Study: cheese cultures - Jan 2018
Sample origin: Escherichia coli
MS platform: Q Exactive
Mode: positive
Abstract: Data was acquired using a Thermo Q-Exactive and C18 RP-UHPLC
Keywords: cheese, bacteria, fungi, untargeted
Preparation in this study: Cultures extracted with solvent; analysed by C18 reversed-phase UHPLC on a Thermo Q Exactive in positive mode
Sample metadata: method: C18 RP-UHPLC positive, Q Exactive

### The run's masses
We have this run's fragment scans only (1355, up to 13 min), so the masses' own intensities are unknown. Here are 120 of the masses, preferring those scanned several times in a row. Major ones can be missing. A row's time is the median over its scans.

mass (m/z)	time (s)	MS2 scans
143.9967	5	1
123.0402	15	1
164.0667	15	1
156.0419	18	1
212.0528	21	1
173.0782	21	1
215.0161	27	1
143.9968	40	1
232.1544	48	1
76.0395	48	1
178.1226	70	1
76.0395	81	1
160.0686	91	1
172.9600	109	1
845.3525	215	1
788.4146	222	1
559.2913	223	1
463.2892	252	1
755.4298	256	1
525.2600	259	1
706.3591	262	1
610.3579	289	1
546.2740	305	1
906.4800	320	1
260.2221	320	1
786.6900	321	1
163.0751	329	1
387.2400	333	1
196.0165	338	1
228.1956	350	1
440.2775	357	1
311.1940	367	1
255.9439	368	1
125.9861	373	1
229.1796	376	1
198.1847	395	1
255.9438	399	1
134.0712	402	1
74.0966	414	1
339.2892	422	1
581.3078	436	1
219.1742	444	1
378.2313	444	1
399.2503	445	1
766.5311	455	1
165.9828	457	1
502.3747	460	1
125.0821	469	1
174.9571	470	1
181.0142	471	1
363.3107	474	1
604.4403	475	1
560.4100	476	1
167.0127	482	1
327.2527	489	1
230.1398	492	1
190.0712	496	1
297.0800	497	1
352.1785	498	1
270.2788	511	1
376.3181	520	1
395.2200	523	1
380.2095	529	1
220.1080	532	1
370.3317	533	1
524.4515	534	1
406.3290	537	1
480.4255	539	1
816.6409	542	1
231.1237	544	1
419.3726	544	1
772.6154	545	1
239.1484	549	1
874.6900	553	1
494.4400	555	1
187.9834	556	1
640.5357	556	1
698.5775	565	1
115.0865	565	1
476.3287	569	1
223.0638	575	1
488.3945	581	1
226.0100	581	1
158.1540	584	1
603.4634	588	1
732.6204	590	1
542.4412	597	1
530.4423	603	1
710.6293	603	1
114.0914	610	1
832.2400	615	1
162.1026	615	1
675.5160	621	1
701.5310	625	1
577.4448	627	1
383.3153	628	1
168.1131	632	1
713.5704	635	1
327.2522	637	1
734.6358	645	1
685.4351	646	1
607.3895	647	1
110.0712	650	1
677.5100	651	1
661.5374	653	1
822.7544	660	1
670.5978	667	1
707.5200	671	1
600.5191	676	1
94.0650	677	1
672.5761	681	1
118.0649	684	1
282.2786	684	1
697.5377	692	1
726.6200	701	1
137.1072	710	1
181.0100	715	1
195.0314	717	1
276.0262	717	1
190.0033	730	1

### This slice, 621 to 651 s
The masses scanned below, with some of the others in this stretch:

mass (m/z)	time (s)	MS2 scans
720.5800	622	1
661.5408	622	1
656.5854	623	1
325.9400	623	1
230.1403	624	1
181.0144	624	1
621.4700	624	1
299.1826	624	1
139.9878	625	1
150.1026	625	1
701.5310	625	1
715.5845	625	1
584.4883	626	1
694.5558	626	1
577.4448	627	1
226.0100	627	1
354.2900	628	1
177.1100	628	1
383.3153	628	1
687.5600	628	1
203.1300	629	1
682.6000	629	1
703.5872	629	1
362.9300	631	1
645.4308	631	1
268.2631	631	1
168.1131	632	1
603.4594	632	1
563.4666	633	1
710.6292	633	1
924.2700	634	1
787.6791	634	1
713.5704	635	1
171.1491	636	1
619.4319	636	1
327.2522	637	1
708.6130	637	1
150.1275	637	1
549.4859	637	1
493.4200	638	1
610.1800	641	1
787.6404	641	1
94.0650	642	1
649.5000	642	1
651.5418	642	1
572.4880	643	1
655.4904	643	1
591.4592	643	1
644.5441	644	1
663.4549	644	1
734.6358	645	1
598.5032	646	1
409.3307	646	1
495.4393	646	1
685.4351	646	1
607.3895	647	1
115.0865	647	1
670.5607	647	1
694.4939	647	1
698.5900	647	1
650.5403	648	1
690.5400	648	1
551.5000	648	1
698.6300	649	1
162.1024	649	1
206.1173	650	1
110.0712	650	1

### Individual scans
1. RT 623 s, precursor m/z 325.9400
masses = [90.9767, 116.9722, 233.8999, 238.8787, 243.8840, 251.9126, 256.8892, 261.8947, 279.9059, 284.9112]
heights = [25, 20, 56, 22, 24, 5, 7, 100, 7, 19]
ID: Likely inorganic or metal-containing ion. Estimated probability 0.80.

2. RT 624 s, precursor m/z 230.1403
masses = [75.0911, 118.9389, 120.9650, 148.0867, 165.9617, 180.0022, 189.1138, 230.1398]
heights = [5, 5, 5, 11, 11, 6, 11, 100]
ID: The ion is C12H16N5+. A better scan would help confirm this. Estimated probability 0.92.
Peak formulas, by exact mass:
  230.1398: C12H16N5+ precursor
  189.1138: C10H13N4+ loss of C2H3N
  148.0867: C8H10N3+ loss of C4H6N2
  75.0911: C3H11N2+

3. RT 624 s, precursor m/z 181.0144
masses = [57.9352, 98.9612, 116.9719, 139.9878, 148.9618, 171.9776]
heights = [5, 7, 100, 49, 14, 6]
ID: Likely inorganic or metal-containing ion. Estimated probability 0.80.

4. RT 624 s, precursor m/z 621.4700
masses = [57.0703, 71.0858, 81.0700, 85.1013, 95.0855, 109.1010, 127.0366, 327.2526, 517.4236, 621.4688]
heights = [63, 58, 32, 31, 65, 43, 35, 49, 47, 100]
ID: Likely formula C35H66O7 ([M+Na]+, ion C35H66NaO7+). Estimated probability 0.97. Likely class: Glycerolipids.
Peak formulas, by exact mass:
  621.4688: C35H66NaO7+ precursor
  327.2526: C19H35O4+
  127.0366: C4H8NaO3+
  109.1010: C8H13+
  95.0855: C7H11+
  85.1013: C6H13+
  81.0700: C6H9+
  71.0858: C5H11+
  57.0703: C4H9+

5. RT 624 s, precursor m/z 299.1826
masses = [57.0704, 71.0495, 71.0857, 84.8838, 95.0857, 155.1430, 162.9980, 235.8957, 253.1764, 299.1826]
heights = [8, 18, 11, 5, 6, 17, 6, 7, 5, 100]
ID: Tentative formulas, best first: C14H28NaO5+ 0.16. Losses from the precursor: CH2O2 to 253.1764. Small ions: 155.1430 C10H19O+, 95.0857 C7H11+, 71.0857 C5H11+, 71.0495 C4H7O+, 57.0704 C4H9+.

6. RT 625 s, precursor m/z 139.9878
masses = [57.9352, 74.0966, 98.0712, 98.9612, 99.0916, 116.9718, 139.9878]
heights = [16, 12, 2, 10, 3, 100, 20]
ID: Likely nickel adduct ion: NiC4H6N2+. Estimated probability 0.60.

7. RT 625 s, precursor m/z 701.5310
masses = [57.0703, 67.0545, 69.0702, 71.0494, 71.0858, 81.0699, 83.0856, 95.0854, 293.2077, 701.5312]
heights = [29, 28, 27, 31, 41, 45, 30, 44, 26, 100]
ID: Tentative formulas, best first: C38H73N2O9+ 0.17. Small ions: 95.0854 C7H11+, 83.0856 C6H11+, 81.0699 C6H9+, 71.0858 C5H11+, 71.0494 C4H7O+, 69.0702 C5H9+, 67.0545 C5H7+, 57.0703 C4H9+.

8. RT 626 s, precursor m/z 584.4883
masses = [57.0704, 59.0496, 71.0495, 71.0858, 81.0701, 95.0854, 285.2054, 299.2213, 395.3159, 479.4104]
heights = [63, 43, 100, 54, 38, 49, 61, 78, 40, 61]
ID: Tentative composition C34H66NO6+.
Peak formulas, by exact mass:
  479.4104: C30H55O4+
  395.3159: C24H43O4+
  299.2213: C17H31O4+
  285.2054: C16H29O4+
  95.0854: C7H11+
  81.0701: C6H9+
  71.0858: C5H11+
  71.0495: C4H7O+
  59.0496: C3H7O+
  57.0704: C4H9+

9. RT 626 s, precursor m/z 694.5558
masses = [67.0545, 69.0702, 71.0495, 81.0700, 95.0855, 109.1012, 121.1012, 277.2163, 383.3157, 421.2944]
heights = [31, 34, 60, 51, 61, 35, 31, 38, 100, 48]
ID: Small ions: 121.1012 C9H13+, 109.1012 C8H13+, 95.0855 C7H11+, 81.0700 C6H9+, 71.0495 C4H7O+, 69.0702 C5H9+, 67.0545 C5H7+.

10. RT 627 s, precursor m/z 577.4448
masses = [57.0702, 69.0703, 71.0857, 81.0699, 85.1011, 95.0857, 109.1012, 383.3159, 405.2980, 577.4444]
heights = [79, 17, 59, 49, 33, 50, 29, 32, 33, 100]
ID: Tentative composition C33H62NaO6+.
Peak formulas, by exact mass:
  577.4444: C33H62NaO6+ precursor
  405.2980: C23H42NaO4+
  383.3159: C23H43O4+
  109.1012: C8H13+
  95.0857: C7H11+
  85.1011: C6H13+
  81.0699: C6H9+
  71.0857: C5H11+
  69.0703: C5H9+
  57.0702: C4H9+

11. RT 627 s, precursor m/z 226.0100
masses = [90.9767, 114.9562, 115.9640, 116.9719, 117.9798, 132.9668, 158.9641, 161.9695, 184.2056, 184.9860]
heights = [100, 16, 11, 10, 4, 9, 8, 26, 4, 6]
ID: Likely inorganic or metal-containing ion. Estimated probability 0.80.

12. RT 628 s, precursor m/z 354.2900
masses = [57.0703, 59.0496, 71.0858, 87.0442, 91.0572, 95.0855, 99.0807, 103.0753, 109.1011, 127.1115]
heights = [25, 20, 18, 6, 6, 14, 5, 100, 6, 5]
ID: Small ions: 109.1011 C8H13+, 103.0753 C5H11O2+, 95.0855 C7H11+, 87.0442 C4H7O2+, 71.0858 C5H11+, 59.0496 C3H7O+, 57.0703 C4H9+.

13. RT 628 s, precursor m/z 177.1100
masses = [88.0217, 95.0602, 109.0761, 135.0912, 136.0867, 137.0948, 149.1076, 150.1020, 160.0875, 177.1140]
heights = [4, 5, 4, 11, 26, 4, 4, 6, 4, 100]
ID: Small ions: 109.0761 C6H9N2+, 95.0602 C5H7N2+.

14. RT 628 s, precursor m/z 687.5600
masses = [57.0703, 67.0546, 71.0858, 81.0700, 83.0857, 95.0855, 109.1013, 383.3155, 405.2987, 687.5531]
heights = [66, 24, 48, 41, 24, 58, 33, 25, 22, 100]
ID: Small ions: 109.1013 C8H13+, 95.0855 C7H11+, 83.0857 C6H11+, 81.0700 C6H9+, 71.0858 C5H11+, 67.0546 C5H7+, 57.0703 C4H9+.

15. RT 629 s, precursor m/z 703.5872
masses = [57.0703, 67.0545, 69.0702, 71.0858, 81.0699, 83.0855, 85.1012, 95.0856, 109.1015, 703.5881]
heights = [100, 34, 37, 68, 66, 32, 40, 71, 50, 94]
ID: Tentative composition C42H80NaO6+.
Peak formulas, by exact mass:
  703.5881: C42H80NaO6+ precursor
  109.1015: C8H13+
  95.0856: C7H11+
  85.1012: C6H13+
  83.0855: C6H11+
  81.0699: C6H9+
  71.0858: C5H11+
  69.0702: C5H9+
  67.0545: C5H7+
  57.0703: C4H9+

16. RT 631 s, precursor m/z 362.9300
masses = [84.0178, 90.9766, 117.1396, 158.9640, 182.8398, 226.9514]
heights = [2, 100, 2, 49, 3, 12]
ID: Likely salt cluster ion. Estimated probability 0.97.

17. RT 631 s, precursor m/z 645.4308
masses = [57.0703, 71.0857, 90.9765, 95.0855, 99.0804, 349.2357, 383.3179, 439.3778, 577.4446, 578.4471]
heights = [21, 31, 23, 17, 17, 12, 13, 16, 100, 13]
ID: Small ions: 99.0804 C6H11O+, 95.0855 C7H11+, 71.0857 C5H11+, 57.0703 C4H9+.

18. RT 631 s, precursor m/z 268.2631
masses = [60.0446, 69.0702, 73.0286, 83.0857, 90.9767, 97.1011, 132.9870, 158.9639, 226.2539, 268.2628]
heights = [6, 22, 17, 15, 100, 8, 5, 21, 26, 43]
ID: Tentative composition C17H34NO+. The call may need more than this one scan. Much of the strong signal is not assigned to this ion.

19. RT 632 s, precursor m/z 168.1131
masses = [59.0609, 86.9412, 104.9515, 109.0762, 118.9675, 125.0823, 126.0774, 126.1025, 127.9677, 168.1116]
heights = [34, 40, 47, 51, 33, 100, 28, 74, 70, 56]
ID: The ion is C8H14N3O+. This ion alone may not settle the call.

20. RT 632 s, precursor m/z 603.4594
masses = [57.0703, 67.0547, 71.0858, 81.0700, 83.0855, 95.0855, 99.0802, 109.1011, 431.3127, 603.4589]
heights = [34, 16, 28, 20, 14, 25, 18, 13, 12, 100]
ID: Likely formula C35H64O6 ([M+Na]+, ion C35H64NaO6+). Estimated probability 0.97. Likely class: Glycerolipids.
Peak formulas, by exact mass:
  603.4589: C35H64NaO6+ precursor
  431.3127: C25H44NaO4+
  109.1011: C8H13+
  99.0802: C6H11O+
  95.0855: C7H11+
  83.0855: C6H11+
  81.0700: C6H9+
  71.0858: C5H11+
  67.0547: C5H7+
  57.0703: C4H9+

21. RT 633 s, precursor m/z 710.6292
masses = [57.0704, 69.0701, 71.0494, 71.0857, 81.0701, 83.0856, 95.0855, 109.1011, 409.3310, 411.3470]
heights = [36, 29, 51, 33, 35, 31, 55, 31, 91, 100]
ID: Tentative composition C43H84NO6+.
Peak formulas, by exact mass:
  411.3470: C25H47O4+
  409.3310: C25H45O4+
  109.1011: C8H13+
  95.0855: C7H11+
  83.0856: C6H11+
  81.0701: C6H9+
  71.0857: C5H11+
  71.0494: C4H7O+
  69.0701: C5H9+
  57.0704: C4H9+

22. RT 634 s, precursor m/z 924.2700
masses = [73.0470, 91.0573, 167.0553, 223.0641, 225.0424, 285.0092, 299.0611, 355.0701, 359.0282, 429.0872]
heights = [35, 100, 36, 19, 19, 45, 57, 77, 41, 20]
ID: Likely siloxane background ion. Estimated probability 0.95.

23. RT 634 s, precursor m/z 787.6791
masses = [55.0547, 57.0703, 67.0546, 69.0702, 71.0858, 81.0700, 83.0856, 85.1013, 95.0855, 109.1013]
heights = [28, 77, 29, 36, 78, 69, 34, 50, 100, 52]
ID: Small ions: 109.1013 C8H13+, 95.0855 C7H11+, 85.1013 C6H13+, 83.0856 C6H11+, 81.0700 C6H9+, 71.0858 C5H11+, 69.0702 C5H9+, 67.0546 C5H7+, 57.0703 C4H9+, 55.0547 C4H7+.

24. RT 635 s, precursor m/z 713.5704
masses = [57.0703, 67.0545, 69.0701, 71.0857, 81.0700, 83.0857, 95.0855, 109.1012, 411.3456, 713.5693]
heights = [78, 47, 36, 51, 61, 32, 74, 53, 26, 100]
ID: Likely formula C43H78O6 ([M+Na]+, ion C43H78NaO6+). Estimated probability 0.93. Likely class: Glycerolipids.
Peak formulas, by exact mass:
  713.5693: C43H78NaO6+ precursor
  109.1012: C8H13+
  95.0855: C7H11+
  83.0857: C6H11+
  81.0700: C6H9+
  71.0857: C5H11+
  69.0701: C5H9+
  67.0545: C5H7+
  57.0703: C4H9+

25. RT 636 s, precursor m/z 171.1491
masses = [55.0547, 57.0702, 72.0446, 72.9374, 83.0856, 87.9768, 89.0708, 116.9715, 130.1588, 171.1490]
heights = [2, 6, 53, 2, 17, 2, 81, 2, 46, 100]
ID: [M+H]+ of C9H18N2O; best candidate, uncertain: 3-Cyclohexyl-1,1-dimethylurea, CN(C)C(=O)NC1CCCCC1. Estimated probability 0.54.
Candidates for C9H18N2O [M+H]+, with the chance of each:
  3-Cyclohexyl-1,1-dimethylurea, CN(C)C(=O)NC1CCCCC1: 0.54
  other: 0.46
Peak formulas, by exact mass:
  171.1490: C9H19N2O+ precursor
  89.0708: C3H9N2O+ loss of C6H10
  83.0856: C6H11+ loss of C3H8N2O
  72.0446: C3H6NO+ loss of C6H13N
  57.0702: C4H9+

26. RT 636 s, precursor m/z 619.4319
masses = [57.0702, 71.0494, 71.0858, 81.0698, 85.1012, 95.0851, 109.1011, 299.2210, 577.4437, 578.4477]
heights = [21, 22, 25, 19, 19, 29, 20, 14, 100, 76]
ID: Comes out with scan 20, and together they fit one molecule, C35H64O6, as [M+Na]+ there and [M+K]+ here. That would make the ion C35H64KO6+.

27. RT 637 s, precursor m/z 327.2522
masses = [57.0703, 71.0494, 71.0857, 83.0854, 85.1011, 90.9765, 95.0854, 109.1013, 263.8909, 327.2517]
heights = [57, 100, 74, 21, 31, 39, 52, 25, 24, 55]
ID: Tentative composition C19H35O4+.
Peak formulas, by exact mass:
  327.2517: C19H35O4+ precursor
  109.1013: C8H13+
  95.0854: C7H11+
  85.1011: C6H13+
  83.0854: C6H11+
  71.0857: C5H11+
  71.0494: C4H7O+
  57.0703: C4H9+

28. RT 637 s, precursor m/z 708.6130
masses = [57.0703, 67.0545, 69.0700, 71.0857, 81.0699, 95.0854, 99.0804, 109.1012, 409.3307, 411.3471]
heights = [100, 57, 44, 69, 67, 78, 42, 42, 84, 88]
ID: Comes out with scan 24, and together they fit one molecule, C43H78O6, as [M+Na]+ there and [M+NH4]+ here. [M+NH4]+ of TG 40:2, C43H78O6 (rule-based lipid annotation).
Peak formulas, by exact mass:
  411.3471: C25H47O4+
  409.3307: C25H45O4+
  109.1012: C8H13+
  99.0804: C6H11O+
  95.0854: C7H11+
  81.0699: C6H9+
  71.0857: C5H11+
  69.0700: C5H9+
  67.0545: C5H7+
  57.0703: C4H9+

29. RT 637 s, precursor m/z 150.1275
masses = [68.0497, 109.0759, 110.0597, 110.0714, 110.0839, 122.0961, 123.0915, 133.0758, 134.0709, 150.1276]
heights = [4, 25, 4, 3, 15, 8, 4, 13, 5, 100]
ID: The ion is C10H16N+.

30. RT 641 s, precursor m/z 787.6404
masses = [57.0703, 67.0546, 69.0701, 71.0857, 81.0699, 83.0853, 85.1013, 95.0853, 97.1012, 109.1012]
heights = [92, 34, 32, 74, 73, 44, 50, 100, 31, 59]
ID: Likely formula C47H88O7 ([M+Na]+, ion C47H88NaO7+). Estimated probability 0.81. Likely class: Glycerolipids.
Peak formulas, by exact mass:
  109.1012: C8H13+
  97.1012: C7H13+
  95.0853: C7H11+
  85.1013: C6H13+
  83.0853: C6H11+
  81.0699: C6H9+
  71.0857: C5H11+
  69.0701: C5H9+
  67.0546: C5H7+
  57.0703: C4H9+

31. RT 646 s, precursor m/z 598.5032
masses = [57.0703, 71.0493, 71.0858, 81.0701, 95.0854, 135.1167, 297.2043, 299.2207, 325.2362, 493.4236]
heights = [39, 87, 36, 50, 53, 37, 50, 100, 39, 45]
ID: Level 3: TG 32:1 | C35H64O6 | [M+NH4]+.
Peak formulas, by exact mass:
  493.4236: C31H57O4+
  325.2362: C19H33O4+
  299.2207: C17H31O4+
  135.1167: C10H15+
  95.0854: C7H11+
  81.0701: C6H9+
  71.0858: C5H11+
  71.0493: C4H7O+
  57.0703: C4H9+

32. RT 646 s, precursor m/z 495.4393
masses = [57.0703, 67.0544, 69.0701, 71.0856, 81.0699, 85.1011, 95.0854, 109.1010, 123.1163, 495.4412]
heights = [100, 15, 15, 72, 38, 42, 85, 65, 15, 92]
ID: The ion is C31H59O4+. Estimated probability 1.00. Likely class: Glycerolipids.
Peak formulas, by exact mass:
  495.4412: C31H59O4+ precursor
  123.1163: C9H15+
  109.1010: C8H13+
  95.0854: C7H11+
  85.1011: C6H13+
  81.0699: C6H9+
  71.0856: C5H11+
  69.0701: C5H9+
  67.0544: C5H7+
  57.0703: C4H9+

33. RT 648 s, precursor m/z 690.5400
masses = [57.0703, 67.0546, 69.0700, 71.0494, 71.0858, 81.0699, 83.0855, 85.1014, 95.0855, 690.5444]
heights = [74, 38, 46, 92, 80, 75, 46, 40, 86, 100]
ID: Small ions: 95.0855 C7H11+, 85.1014 C6H13+, 83.0855 C6H11+, 81.0699 C6H9+, 71.0858 C5H11+, 71.0494 C4H7O+, 69.0700 C5H9+, 67.0546 C5H7+, 57.0703 C4H9+.

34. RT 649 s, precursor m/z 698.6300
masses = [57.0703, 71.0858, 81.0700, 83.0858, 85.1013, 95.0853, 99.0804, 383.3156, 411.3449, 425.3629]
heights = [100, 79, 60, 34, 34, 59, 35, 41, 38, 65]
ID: triacylglycerol; TG 39:0; C42H80O6; [M+NH4]+.
Peak formulas, by exact mass:
  425.3629: C26H49O4+
  411.3449: C25H47O4+
  383.3156: C23H43O4+
  99.0804: C6H11O+
  95.0853: C7H11+
  85.1013: C6H13+
  83.0858: C6H11+
  81.0700: C6H9+
  71.0858: C5H11+
  57.0703: C4H9+

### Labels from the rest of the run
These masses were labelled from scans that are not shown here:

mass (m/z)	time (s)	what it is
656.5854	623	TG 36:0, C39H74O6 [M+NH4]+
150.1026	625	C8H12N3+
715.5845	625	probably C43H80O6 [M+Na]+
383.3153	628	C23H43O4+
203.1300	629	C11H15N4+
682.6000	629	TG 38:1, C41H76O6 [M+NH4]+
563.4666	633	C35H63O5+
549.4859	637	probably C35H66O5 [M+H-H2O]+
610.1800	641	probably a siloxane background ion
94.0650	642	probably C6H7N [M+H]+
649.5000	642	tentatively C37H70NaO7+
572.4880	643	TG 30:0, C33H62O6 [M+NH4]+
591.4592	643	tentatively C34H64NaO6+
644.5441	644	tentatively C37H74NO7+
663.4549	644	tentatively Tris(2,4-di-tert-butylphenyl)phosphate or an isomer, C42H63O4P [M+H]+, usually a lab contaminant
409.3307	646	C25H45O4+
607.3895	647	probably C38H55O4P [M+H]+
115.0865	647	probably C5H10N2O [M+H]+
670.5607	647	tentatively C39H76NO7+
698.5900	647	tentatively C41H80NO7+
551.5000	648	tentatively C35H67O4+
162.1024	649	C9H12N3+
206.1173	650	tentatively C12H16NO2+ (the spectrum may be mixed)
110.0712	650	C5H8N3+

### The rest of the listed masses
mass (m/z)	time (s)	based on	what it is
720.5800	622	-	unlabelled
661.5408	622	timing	probably [M+Na]+ of the molecule that gives 656.5854 (TG 36:0)
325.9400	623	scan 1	probably an inorganic or metal-containing ion
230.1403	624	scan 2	probably C12H16N5+
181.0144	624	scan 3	probably an inorganic or metal-containing ion
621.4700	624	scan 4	probably C35H66O7 [M+Na]+
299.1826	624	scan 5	unlabelled
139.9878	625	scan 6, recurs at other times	probably a nickel adduct ion (perhaps background, or a peak's tail)
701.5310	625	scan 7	unlabelled
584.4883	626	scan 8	tentatively C34H66NO6+
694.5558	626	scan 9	unlabelled
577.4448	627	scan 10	tentatively C33H62NaO6+
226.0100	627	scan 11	probably an inorganic or metal-containing ion
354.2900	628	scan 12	unlabelled
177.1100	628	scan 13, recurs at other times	unlabelled (perhaps background, or a peak's tail)
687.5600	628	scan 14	unlabelled
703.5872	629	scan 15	tentatively C42H80NaO6+
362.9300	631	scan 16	probably a salt cluster ion
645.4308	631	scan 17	unlabelled
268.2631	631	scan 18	tentatively C17H34NO+ (the spectrum may be mixed)
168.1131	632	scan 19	probably C8H14N3O+
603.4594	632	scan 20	probably C35H64O6 [M+Na]+
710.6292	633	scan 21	tentatively C43H84NO6+
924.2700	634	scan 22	probably a siloxane background ion
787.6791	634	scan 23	unlabelled
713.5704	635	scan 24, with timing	probably [M+Na]+ of the molecule that gives 708.6130 (TG 40:2)
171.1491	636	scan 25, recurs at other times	tentatively 3-Cyclohexyl-1,1-dimethylurea, C9H18N2O [M+H]+ (perhaps background, or a peak's tail)
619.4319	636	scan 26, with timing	probably [M+K]+ of the molecule that gives 603.4594 (C35H64O6)
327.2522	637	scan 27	tentatively C19H35O4+
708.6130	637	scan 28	TG 40:2, C43H78O6 [M+NH4]+
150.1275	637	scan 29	probably C10H16N+
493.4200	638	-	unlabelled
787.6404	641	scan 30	probably C47H88O7 [M+Na]+
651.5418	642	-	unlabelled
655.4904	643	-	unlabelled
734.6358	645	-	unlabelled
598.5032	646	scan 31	TG 32:1, C35H64O6 [M+NH4]+
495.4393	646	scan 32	C31H59O4+
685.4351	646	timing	probably [M+Na]+ of the molecule that gives 663.4549 (tentatively Tris(2,4-di-tert-butylphenyl)phosphate or an isomer), usually a lab contaminant
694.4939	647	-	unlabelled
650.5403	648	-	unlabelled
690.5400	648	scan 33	unlabelled
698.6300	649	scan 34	TG 39:0, C42H80O6 [M+NH4]+

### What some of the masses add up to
- At 623 s, 2 masses probably come from one molecule, TG 36:0 (C39H74O6): 656.5854 [M+NH4]+ and 661.5408 [M+Na]+.
- At 632 s, 2 masses probably come from one molecule, C35H64O6: 603.4594 [M+Na]+ and 619.4319 [M+K]+.
- At 637 s, 2 masses probably come from one molecule, TG 40:2 (C43H78O6): 708.6130 [M+NH4]+ and 713.5704 [M+Na]+.
- At 644 s, 2 masses probably come from one molecule, tentatively Tris(2,4-di-tert-butylphenyl)phosphate or an isomer (C42H63O4P), usually a lab contaminant: 663.4549 [M+H]+ and 685.4351 [M+Na]+.